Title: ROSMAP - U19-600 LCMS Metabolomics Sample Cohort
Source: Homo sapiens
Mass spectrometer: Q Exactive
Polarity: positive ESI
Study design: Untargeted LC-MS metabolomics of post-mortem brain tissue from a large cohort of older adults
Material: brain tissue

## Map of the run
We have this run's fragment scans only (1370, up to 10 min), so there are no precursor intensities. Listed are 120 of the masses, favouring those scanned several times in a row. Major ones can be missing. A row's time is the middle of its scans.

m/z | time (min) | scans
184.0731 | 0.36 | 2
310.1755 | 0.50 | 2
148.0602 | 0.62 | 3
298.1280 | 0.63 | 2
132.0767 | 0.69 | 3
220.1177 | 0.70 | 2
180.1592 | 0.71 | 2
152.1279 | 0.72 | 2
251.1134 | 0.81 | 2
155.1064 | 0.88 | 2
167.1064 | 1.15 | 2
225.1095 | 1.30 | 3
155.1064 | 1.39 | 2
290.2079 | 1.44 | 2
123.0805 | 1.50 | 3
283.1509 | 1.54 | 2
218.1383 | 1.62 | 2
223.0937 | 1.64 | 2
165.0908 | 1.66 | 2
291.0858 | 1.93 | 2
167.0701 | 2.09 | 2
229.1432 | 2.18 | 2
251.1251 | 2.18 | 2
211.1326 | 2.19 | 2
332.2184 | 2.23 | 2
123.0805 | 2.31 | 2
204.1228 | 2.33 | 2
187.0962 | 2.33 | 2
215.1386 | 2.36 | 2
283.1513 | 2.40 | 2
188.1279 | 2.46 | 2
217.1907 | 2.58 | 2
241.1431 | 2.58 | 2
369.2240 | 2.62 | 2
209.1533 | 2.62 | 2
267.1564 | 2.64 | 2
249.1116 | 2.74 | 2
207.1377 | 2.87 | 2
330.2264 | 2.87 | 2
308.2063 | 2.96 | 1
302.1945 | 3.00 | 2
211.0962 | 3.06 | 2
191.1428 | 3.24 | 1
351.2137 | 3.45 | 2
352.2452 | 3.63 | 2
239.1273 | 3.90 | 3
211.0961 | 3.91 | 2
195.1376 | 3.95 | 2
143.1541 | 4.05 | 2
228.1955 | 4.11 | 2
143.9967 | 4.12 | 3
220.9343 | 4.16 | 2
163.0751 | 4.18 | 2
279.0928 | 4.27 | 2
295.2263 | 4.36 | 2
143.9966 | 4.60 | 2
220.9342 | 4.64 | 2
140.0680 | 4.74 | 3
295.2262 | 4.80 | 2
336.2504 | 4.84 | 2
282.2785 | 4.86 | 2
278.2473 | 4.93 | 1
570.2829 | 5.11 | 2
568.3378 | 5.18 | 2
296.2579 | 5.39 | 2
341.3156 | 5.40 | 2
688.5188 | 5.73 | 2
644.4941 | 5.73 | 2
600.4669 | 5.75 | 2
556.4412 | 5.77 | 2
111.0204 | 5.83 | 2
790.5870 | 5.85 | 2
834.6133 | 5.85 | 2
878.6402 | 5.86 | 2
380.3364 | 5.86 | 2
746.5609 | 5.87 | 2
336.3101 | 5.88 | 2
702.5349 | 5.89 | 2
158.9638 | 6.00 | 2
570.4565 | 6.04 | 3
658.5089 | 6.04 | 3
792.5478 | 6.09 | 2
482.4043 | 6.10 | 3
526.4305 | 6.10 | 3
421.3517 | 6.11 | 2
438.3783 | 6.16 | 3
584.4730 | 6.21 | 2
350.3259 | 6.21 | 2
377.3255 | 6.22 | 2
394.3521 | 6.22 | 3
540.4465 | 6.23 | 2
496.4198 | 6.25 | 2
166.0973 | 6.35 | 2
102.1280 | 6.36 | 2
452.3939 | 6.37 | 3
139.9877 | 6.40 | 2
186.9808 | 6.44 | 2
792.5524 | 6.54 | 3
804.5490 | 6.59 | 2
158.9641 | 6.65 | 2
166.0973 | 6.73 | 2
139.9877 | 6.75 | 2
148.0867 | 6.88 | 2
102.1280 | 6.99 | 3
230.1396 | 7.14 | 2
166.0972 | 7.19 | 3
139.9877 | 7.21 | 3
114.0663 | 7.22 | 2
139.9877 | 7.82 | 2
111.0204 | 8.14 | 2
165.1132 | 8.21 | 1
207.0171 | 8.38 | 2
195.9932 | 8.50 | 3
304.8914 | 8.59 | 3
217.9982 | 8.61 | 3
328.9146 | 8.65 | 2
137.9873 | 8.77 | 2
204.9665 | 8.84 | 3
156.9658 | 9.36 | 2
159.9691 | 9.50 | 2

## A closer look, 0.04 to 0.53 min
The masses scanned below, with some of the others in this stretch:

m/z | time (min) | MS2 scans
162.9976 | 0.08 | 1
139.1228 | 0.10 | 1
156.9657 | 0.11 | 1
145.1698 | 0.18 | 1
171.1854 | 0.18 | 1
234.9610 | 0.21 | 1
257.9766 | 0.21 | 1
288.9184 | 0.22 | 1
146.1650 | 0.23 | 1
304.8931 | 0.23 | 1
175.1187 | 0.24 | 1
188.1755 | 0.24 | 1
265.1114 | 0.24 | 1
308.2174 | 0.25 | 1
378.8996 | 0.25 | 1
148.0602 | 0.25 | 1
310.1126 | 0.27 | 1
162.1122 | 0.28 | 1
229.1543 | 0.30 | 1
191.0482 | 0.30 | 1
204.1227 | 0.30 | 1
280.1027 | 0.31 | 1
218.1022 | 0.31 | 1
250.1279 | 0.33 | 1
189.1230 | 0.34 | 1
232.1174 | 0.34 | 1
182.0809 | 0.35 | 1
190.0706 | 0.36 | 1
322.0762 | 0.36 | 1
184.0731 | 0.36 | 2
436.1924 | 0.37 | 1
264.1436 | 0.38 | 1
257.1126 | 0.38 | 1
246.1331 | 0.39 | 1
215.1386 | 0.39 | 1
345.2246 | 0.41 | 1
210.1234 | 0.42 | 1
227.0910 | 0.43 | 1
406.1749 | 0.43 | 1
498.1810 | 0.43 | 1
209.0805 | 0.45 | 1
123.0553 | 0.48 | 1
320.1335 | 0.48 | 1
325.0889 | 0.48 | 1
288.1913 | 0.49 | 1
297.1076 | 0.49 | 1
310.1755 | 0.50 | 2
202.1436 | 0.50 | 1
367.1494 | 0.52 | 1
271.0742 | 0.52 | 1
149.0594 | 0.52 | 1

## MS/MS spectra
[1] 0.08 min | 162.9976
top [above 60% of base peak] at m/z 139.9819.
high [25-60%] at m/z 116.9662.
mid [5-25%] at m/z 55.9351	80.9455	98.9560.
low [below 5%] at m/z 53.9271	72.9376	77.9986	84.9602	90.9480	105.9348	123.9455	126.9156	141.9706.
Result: Reads as inorganic or metal-containing ion. (p = 0.80)

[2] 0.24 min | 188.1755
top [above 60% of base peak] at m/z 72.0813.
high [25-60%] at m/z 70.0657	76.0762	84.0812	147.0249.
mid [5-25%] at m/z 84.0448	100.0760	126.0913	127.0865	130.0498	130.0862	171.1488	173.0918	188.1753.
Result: Tentatively N1-Acetylspermidine, CC(=O)NCCCNCCCCN or a related isomer (C9H21N3O, [M+H]+). (p = 0.52).
Structure candidates for C9H21N3O [M+H]+, most likely first:
N1-Acetylspermidine, CC(=O)NCCCNCCCCN, p=18%
something else, p=82%
Peak formulas, by exact mass:
70.0657: C4H8N+
72.0813: C4H10N+
76.0762: C3H10NO+
84.0448: C4H6NO+
84.0812: C5H10N+
100.0760: C5H10NO+
171.1488: C9H19N2O+
188.1753: C9H22N3O+ precursor

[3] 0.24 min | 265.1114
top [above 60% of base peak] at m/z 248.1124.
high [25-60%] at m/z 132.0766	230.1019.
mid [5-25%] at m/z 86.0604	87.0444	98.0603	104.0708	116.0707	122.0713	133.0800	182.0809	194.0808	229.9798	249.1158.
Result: Best ion formula, uncertain: C12H17N4OS+. The call may need more than this one scan. Some main peaks are unassigned, so the spectrum may be mixed.

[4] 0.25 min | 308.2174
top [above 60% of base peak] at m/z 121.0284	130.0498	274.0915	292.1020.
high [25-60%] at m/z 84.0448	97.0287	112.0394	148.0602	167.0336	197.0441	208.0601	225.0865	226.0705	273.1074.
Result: By mass alone: 148.0602 C5H10NO4+, 97.0287 C5H5O2+, 84.0448 C4H6NO+. Often a marker: 84.0448 (glutamate or glutamine fragment); isomers are possible. No formula scored well. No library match.

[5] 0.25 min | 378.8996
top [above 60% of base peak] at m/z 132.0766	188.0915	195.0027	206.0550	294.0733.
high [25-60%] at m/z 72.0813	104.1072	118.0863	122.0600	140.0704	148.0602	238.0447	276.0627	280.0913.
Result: By mass alone: 148.0602 C5H10NO4+, 140.0704 C7H10NO2+, 122.0600 C7H8NO+, 118.0863 C5H12NO2+, 104.1072 C5H14NO+. Often a marker: 104.1072 (choline); isomers are possible. No formula scored well. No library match.

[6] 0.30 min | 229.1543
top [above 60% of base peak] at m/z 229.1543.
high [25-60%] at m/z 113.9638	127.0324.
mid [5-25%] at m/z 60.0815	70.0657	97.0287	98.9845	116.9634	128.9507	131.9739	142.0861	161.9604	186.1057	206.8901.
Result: Best ion formula, uncertain: C11H21N2O3+. A better scan would help confirm this.

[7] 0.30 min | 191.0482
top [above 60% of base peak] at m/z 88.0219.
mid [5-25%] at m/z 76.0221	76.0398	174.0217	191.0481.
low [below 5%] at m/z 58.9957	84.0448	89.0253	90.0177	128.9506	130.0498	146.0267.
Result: C6H11N2O3S+; most likely C6H10N2O3S as [M+H]+. No structure assigned. (p = 1.00). Class: Carboxylic acids and derivatives.
Structure candidates for C6H10N2O3S [M+H]+, most likely first:
2-[[(4R)-1,3-thiazolidine-4-carbonyl]amino]acetic acid, O=C(O)CNC(=O)C1CSCN1 (in silico), p=19%
something else, p=81%
Peak formulas, by exact mass:
76.0221: C2H6NS+
76.0398: C2H6NO2+
88.0219: C3H6NS+
174.0217: C6H8NO3S+
191.0481: C6H11N2O3S+ precursor

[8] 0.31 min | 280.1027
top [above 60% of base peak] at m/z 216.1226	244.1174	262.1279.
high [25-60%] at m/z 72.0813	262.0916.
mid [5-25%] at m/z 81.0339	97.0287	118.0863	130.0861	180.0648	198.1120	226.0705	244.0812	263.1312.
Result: Best ion formula, uncertain: C10H18NO8+. A better scan would help confirm this.

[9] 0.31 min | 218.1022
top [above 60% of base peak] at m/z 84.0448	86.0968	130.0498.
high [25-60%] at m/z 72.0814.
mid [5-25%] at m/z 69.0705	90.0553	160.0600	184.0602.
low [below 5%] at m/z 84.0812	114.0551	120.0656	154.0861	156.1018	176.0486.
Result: C9H16NO5+; most likely C9H15NO5 as [M+H]+. No structure assigned. (p = 0.98). Class: Carboxylic acids and derivatives.
Peak formulas, by exact mass:
69.0705: C5H9+
72.0814: C4H10N+
84.0448: C4H6NO+
84.0812: C5H10N+
86.0968: C5H12N+
90.0553: C3H8NO2+
114.0551: C5H8NO2+
130.0498: C5H8NO3+
156.1018: C8H14NO2+
160.0600: C6H10NO4+
184.0602: C8H10NO4+

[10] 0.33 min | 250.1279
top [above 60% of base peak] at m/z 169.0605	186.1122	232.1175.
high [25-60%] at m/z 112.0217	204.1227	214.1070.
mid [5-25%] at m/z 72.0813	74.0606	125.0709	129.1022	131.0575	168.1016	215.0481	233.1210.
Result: C10H20NO6+; most likely C10H19NO6 as [M+H]+. No structure assigned. (p = 0.98).
Structure candidates for C10H19NO6 [M+H]+, most likely first:
CC(C)C(NCC(=O)C(O)C(O)CO)C(=O)O, p=23%
CC(C)C(NCC1(O)OCC(O)C1O)C(=O)O (in silico), p=4%
O=C(O)C1CCCN1CC(O)C(O)C(O)CO, p=4%
something else, p=69%
Peak formulas, by exact mass:
72.0813: C4H10N+
74.0606: C3H8NO+
168.1016: C9H14NO2+
186.1122: C9H16NO3+
204.1227: C9H18NO4+
214.1070: C10H16NO4+
232.1175: C10H18NO5+

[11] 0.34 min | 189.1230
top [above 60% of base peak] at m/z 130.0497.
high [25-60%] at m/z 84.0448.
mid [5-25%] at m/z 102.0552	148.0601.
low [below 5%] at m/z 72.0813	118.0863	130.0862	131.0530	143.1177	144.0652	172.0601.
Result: C8H17N2O3+; most likely C8H16N2O3 as [M+H]+. No structure assigned. (p = 0.71). Class: Carboxylic acids and derivatives.
Structure candidates for C8H16N2O3 [M+H]+, most likely first:
propan-2-yl (2S)-2,5-diamino-5-oxopentanoate, CC(C)OC(=O)C(N)CCC(N)=O, p=17%
something else, p=83%
Peak formulas, by exact mass:
72.0813: C4H10N+
84.0448: C4H6NO+
102.0552: C4H8NO2+
130.0497: C5H8NO3+

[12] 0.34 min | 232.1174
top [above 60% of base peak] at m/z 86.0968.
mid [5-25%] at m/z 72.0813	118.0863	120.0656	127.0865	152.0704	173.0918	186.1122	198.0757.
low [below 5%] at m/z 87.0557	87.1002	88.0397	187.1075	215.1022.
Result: Elutes with scan 10, and together they fit one molecule, C10H19NO6, as [M+H]+ there and [M+H-H2O]+ here. So this ion is probably C10H18NO5+.
Peak formulas, by exact mass:
72.0813: C4H10N+
86.0968: C5H12N+
118.0863: C5H12NO2+
120.0656: C4H10NO3+
152.0704: C8H10NO2+
186.1122: C9H16NO3+
198.0757: C9H12NO4+

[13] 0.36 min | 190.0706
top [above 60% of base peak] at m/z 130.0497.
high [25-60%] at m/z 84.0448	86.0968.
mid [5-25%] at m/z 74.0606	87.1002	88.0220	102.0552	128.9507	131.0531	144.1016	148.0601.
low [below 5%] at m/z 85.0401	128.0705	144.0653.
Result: Tentatively N-acetyl-dl-glutamic acid, CC(=O)NC(CCC(=O)O)C(=O)O (C7H11NO5, [M+H]+). (p = 0.61). Class: Carboxylic acids and derivatives.
Structure candidates for C7H11NO5 [M+H]+, most likely first:
N-acetyl-dl-glutamic acid, CC(=O)NC(CCC(=O)O)C(=O)O, p=61%
something else, p=39%
Peak formulas, by exact mass:
74.0606: C3H8NO+
84.0448: C4H6NO+
102.0552: C4H8NO2+
130.0497: C5H8NO3+
144.0653: C6H10NO3+
148.0601: C5H10NO4+

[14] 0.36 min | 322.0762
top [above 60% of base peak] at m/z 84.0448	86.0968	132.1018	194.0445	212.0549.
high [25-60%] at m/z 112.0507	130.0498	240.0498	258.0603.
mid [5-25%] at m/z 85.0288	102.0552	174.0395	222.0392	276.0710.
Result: C11H16NO10+; most likely C11H15NO10 as [M+H]+. No structure assigned. (p = 1.00). Class: Carboxylic acids and derivatives.
Structure candidates for C11H15NO10 [M+H]+, most likely first:
O=C(O)CCC(NC(=O)CC(O)(CC(=O)O)C(=O)O)C(=O)O, p=41%
O=C(O)CCC(NC(=O)C(O)(CC(=O)O)CC(=O)O)C(=O)O, p=8%
something else, p=51%
Peak formulas, by exact mass:
84.0448: C4H6NO+
85.0288: C4H5O2+
86.0968: C5H12N+
102.0552: C4H8NO2+
130.0498: C5H8NO3+
174.0395: C6H8NO5+
194.0445: C9H8NO4+
212.0549: C9H10NO5+
222.0392: C10H8NO5+
240.0498: C10H10NO6+
258.0603: C10H12NO7+
276.0710: C10H14NO8+

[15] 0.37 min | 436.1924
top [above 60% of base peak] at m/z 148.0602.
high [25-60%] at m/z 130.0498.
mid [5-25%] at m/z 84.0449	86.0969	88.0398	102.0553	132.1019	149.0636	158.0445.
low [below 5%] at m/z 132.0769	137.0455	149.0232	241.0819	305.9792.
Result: By mass alone: 158.0445 C6H8NO4+, 148.0602 C5H10NO4+, 132.1019 C6H14NO2+, 130.0498 C5H8NO3+, 102.0553 C4H8NO2+, 88.0398 C3H6NO2+, 86.0969 C5H12N+, 84.0449 C4H6NO+. No formula scored well. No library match.

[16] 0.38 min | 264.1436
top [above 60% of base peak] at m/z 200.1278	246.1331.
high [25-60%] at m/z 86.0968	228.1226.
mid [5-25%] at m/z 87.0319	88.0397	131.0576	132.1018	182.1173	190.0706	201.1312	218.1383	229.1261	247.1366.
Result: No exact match. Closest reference: a known compound, CC(C)CC(NC(C=O)C(O)C(O)C(O)CO)C(=O)O ([M+H]+ 294.1547), shifted by -30.0106 (-CH2O). 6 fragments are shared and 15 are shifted. Ion C11H22NO6+, neutral C11H21NO6. The scaffold is a hypothesis.
Peak formulas, by exact mass:
86.0968: C5H12N+
88.0397: C3H6NO2+
132.1018: C6H14NO2+
182.1173: C10H16NO2+
190.0706: C7H12NO5+
200.1278: C10H18NO3+
218.1383: C10H20NO4+
228.1226: C11H18NO4+
246.1331: C11H20NO5+

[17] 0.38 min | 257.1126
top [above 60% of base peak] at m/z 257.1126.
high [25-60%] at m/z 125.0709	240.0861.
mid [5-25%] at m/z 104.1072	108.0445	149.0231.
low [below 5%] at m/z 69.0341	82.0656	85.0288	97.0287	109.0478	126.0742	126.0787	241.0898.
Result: Tentatively 1-(beta-Ribofuranosyl)-1,4-dihydronicotinamide, NC(=O)C1=CN(C2OC(CO)C(O)C2O)C=CC1 (C11H16N2O5, [M+H]+). (p = 0.53).
Structure candidates for C11H16N2O5 [M+H]+, most likely first:
1-(beta-Ribofuranosyl)-1,4-dihydronicotinamide, NC(=O)C1=CN(C2OC(CO)C(O)C2O)C=CC1, p=53%
O=C(NC1OC(CO)C(O)C1O)C1=CN=CCC1, p=4%
something else, p=43%
Peak formulas, by exact mass:
82.0656: C5H8N+
97.0287: C5H5O2+
104.1072: C5H14NO+
108.0445: C6H6NO+
125.0709: C6H9N2O+
149.0231: C8H5O3+
240.0861: C11H14NO5+
257.1126: C11H17N2O5+ precursor

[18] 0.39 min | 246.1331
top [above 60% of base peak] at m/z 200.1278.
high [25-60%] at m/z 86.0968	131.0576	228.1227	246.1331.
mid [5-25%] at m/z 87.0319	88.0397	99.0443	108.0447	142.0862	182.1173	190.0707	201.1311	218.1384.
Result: Comes out with scan 16, and the two masses fit one molecule, C11H21NO6, as [M+H]+ there and [M+H-H2O]+ here. That would make the ion C11H20NO5+.
Peak formulas, by exact mass:
86.0968: C5H12N+
88.0397: C3H6NO2+
99.0443: C5H7O2+
108.0447: C6H6NO+
142.0862: C7H12NO2+
182.1173: C10H16NO2+
190.0707: C7H12NO5+
200.1278: C10H18NO3+
218.1384: C10H20NO4+
228.1227: C11H18NO4+
246.1331: C11H20NO5+ precursor

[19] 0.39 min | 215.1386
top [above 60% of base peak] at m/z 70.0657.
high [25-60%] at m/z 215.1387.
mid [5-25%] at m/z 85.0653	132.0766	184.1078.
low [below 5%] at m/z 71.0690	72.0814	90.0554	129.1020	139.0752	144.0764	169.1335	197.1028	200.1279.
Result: Tentatively H-Pro-Val-OH, CC(C)C(NC(=O)C1CCCN1)C(=O)O or a related isomer (C10H18N2O3, [M+H]+). (p = 0.52). Class: Carboxylic acids and derivatives.
Peak formulas, by exact mass:
70.0657: C4H8N+
85.0653: C5H9O+
215.1387: C10H19N2O3+ precursor

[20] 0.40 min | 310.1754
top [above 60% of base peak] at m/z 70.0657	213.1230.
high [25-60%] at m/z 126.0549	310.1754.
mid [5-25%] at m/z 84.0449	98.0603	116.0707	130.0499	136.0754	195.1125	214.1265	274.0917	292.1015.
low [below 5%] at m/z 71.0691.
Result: [M+H]+ of C15H23N3O4; probably Pro-Pro-Pro, O=C(O)C1CCCN1C(=O)C1CCCN1C(=O)C1CCCN1 or a near isomer. (p = 0.77). Class: Polypeptides.
Peak formulas, by exact mass:
70.0657: C4H8N+
84.0449: C4H6NO+
98.0603: C5H8NO+
116.0707: C5H10NO2+
126.0549: C6H8NO2+
130.0499: C5H8NO3+
136.0754: C8H10NO+
195.1125: C10H15N2O2+
213.1230: C10H17N2O3+
310.1754: C15H24N3O4+ precursor

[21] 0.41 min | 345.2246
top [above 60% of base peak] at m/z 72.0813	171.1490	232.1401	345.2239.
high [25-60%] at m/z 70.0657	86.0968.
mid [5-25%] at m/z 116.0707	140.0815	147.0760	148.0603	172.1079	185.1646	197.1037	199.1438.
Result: By mass alone: 172.1079 C7H14N3O2+, 171.1490 C9H19N2O+, 140.0815 C6H10N3O+, 116.0707 C5H10NO2+, 86.0968 C5H12N+. Often a marker: 86.0968 (leucine or isoleucine immonium); isomers are possible. No formula scored well. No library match.

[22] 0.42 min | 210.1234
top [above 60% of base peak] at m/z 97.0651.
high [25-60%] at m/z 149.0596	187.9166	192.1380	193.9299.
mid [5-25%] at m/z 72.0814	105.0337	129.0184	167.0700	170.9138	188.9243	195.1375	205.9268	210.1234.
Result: Best ion formula, uncertain: C10H16N3O2+.

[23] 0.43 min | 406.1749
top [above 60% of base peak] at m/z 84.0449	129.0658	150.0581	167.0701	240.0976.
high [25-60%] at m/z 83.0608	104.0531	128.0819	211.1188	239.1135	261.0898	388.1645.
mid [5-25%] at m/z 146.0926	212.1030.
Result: Tentatively Gln-Gln-Met, CSCCC(NC(=O)C(CCC(N)=O)NC(=O)C(N)CCC(N)=O)C(=O)O or a related isomer (C15H27N5O6S, [M+H]+). (p = 0.52). Class: Polypeptides.
Peak formulas, by exact mass:
83.0608: C4H7N2+
84.0449: C4H6NO+
104.0531: C4H10NS+
128.0819: C5H10N3O+
129.0658: C5H9N2O2+
146.0926: C5H12N3O2+
150.0581: C5H12NO2S+
167.0701: C9H11O3+
211.1188: C9H15N4O2+
212.1030: C9H14N3O3+
239.1135: C10H15N4O3+
240.0976: C10H14N3O4+
261.0898: C10H17N2O4S+
388.1645: C15H26N5O5S+

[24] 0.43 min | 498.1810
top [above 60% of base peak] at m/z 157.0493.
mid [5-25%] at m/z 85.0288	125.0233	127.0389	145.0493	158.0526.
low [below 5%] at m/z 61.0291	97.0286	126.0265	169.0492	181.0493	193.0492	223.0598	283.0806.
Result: C19H32NO14+; most likely C19H28O14 as [M+NH4]+. No structure assigned. (p = 0.99).
Structure candidates for C19H28O14 [M+NH4]+, most likely first:
COc1cc(OC2OC(COC3OC(CO)C(O)C(O)C3O)C(O)C(O)C2O)cc(O)c1O (in silico), p=9%
COc1c(O)cc(OC2OC(COC3OC(CO)C(O)C(O)C3O)C(O)C(O)C2O)cc1O (in silico), p=4%
something else, p=87%
Peak formulas, by exact mass:
85.0288: C4H5O2+
97.0286: C5H5O2+
125.0233: C6H5O3+
127.0389: C6H7O3+
145.0493: C6H9O4+
157.0493: C7H9O4+

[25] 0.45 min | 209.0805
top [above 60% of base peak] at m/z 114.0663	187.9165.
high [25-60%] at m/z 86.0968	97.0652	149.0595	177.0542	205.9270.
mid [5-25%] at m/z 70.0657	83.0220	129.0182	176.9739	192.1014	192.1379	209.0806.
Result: Losses from the precursor: CH4O to 177.0542, C2H4O2 to 149.0595. By mass alone: 129.0182 C5H5O4+, 114.0663 C4H8N3O+, 97.0652 C6H9O+. No formula scored well. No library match.

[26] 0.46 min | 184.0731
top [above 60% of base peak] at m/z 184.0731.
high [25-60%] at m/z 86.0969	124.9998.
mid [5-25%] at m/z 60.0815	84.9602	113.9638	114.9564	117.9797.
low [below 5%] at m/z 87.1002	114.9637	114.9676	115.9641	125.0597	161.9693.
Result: Ion formula C5H15NO4P+; adduct and structure open. (p = 1.00). Class: Organonitrogen compounds.
Peak formulas, by exact mass:
60.0815: C3H10N+
86.0969: C5H12N+
124.9998: C2H6O4P+
184.0731: C5H15NO4P+ precursor

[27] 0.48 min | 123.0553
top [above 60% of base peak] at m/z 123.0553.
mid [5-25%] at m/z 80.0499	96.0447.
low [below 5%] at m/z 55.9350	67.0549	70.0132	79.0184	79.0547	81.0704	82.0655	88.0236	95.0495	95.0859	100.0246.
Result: Tentatively Nicotinamide, NC(=O)c1cccnc1 (C6H6N2O, [M+H]+).

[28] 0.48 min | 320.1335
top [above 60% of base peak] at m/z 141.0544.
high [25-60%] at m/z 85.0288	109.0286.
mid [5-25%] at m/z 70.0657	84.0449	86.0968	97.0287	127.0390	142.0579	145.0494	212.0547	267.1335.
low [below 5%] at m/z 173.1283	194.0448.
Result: C13H22NO8+; most likely C13H18O8 as [M+NH4]+. No structure assigned. (p = 0.96). Class: Organooxygen compounds.
Structure candidates for C13H18O8 [M+NH4]+, most likely first:
Methoxybenzenediol + O-Hex, COc1cc(O)ccc1OC1OC(CO)C(O)C(O)C1O, p=26%
COc1cc(O)cc(OC2OC(CO)C(O)C(O)C2O)c1, p=13%
Tachioside, COc1cc(OC2OC(CO)C(O)C(O)C2O)ccc1O, p=12%
COc1ccc(O)c(OC2OC(CO)C(O)C(O)C2O)c1, p=7%
COc1c(O)cccc1OC1OC(CO)C(O)C(O)C1O, p=6%
something else, p=36%
Peak formulas, by exact mass:
85.0288: C4H5O2+
97.0287: C5H5O2+
109.0286: C6H5O2+
127.0390: C6H7O3+
141.0544: C7H9O3+
145.0494: C6H9O4+

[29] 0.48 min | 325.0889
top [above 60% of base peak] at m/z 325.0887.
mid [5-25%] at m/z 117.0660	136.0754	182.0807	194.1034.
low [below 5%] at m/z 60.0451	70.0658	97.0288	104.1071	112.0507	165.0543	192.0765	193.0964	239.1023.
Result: Comes out with scan 28, and the two masses fit one molecule, C13H18O8, as [M+NH4]+ there and [M+Na]+ here. Going by this scan only: By mass alone: 136.0754 C8H10NO+, 117.0660 C4H9N2O2+, 112.0507 C4H6N3O+, 104.1071 C5H14NO+, 97.0288 C5H5O2+. Often a marker: 136.0754 (tyrosine immonium); isomers are possible. No formula scored well. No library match.

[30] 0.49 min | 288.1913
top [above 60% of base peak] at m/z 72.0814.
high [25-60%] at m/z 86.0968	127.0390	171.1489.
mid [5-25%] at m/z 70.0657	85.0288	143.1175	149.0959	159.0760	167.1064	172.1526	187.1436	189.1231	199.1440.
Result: C13H26N3O4+; most likely C13H25N3O4 as [M+H]+. No structure assigned. (p = 0.95).
Peak formulas, by exact mass:
70.0657: C4H8N+
72.0814: C4H10N+
85.0288: C4H5O2+
86.0968: C5H12N+
127.0390: C6H7O3+
143.1175: C7H15N2O+
149.0959: C10H13O+
159.0760: C6H11N2O3+
167.1064: C10H15O2+
171.1489: C9H19N2O+
187.1436: C9H19N2O2+
189.1231: C8H17N2O3+
199.1440: C10H19N2O2+

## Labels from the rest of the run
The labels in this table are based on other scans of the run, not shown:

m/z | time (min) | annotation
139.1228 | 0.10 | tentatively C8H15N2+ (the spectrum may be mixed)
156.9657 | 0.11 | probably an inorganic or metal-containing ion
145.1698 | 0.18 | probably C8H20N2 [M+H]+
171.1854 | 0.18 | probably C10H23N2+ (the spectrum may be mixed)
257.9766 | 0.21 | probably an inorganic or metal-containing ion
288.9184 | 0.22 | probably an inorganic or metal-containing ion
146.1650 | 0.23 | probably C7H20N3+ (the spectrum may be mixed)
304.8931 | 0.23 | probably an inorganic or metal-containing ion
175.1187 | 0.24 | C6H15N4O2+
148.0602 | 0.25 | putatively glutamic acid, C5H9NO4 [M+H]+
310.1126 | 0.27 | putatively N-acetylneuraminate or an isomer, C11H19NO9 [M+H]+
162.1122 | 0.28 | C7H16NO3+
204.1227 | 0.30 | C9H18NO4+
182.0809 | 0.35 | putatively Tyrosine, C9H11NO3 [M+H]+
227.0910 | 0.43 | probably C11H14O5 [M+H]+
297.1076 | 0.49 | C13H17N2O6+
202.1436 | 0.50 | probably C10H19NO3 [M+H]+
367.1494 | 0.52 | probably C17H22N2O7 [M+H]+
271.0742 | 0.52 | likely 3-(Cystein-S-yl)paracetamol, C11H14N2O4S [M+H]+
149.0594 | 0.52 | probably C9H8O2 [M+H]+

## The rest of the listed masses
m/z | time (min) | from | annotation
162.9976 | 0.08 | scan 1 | probably an inorganic or metal-containing ion
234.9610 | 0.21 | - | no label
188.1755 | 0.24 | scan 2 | tentatively N1-Acetylspermidine or an isomer, C9H21N3O [M+H]+
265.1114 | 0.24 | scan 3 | tentatively C12H17N4OS+ (the spectrum may be mixed)
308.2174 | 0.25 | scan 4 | no label
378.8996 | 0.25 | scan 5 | no label
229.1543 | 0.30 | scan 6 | tentatively C11H21N2O3+
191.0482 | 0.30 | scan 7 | probably C6H10N2O3S [M+H]+
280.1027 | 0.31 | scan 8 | tentatively C10H18NO8+
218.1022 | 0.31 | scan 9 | probably C9H15NO5 [M+H]+
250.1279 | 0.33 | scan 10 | probably C10H19NO6 [M+H]+
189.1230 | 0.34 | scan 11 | probably C8H16N2O3 [M+H]+
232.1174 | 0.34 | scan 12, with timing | probably [M+H-H2O]+ of the molecule that gives 250.1279 (C10H19NO6)
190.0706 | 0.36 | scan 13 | tentatively N-acetyl-dl-glutamic acid, C7H11NO5 [M+H]+
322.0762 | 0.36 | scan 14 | probably C11H15NO10 [M+H]+
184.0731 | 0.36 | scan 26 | C5H15NO4P+
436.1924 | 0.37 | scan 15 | no label
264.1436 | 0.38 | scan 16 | probably C11H21NO6 [M+H]+
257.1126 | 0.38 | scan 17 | tentatively 1-(beta-Ribofuranosyl)-1,4-dihydronicotinamide, C11H16N2O5 [M+H]+
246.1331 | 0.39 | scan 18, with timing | probably [M+H-H2O]+ of the molecule that gives 264.1436 (C11H21NO6)
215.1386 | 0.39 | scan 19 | tentatively H-Pro-Val-OH or an isomer, C10H18N2O3 [M+H]+
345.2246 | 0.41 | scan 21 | no label
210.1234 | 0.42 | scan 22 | tentatively C10H16N3O2+
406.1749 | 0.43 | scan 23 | tentatively Gln-Gln-Met or an isomer, C15H27N5O6S [M+H]+
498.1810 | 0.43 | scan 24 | probably C19H28O14 [M+NH4]+
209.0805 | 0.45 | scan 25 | no label
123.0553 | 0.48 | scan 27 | tentatively Nicotinamide, C6H6N2O [M+H]+
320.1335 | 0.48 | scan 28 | probably C13H18O8 [M+NH4]+
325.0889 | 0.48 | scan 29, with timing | probably [M+Na]+ of the molecule that gives 320.1335 (C13H18O8)
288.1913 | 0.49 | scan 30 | probably C13H25N3O4 [M+H]+
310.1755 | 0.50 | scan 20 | likely Pro-Pro-Pro or an isomer, C15H23N3O4 [M+H]+

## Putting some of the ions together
- At 0.33 min, 2 masses probably come from one molecule, C10H19NO6: 250.1279 [M+H]+ and 232.1174 [M+H-H2O]+.
- At 0.38 min, 2 masses probably come from one molecule, C11H21NO6: 264.1436 [M+H]+ and 246.1331 [M+H-H2O]+.
- At 0.48 min, 2 masses probably come from one molecule, C13H18O8: 320.1335 [M+NH4]+ and 325.0889 [M+Na]+.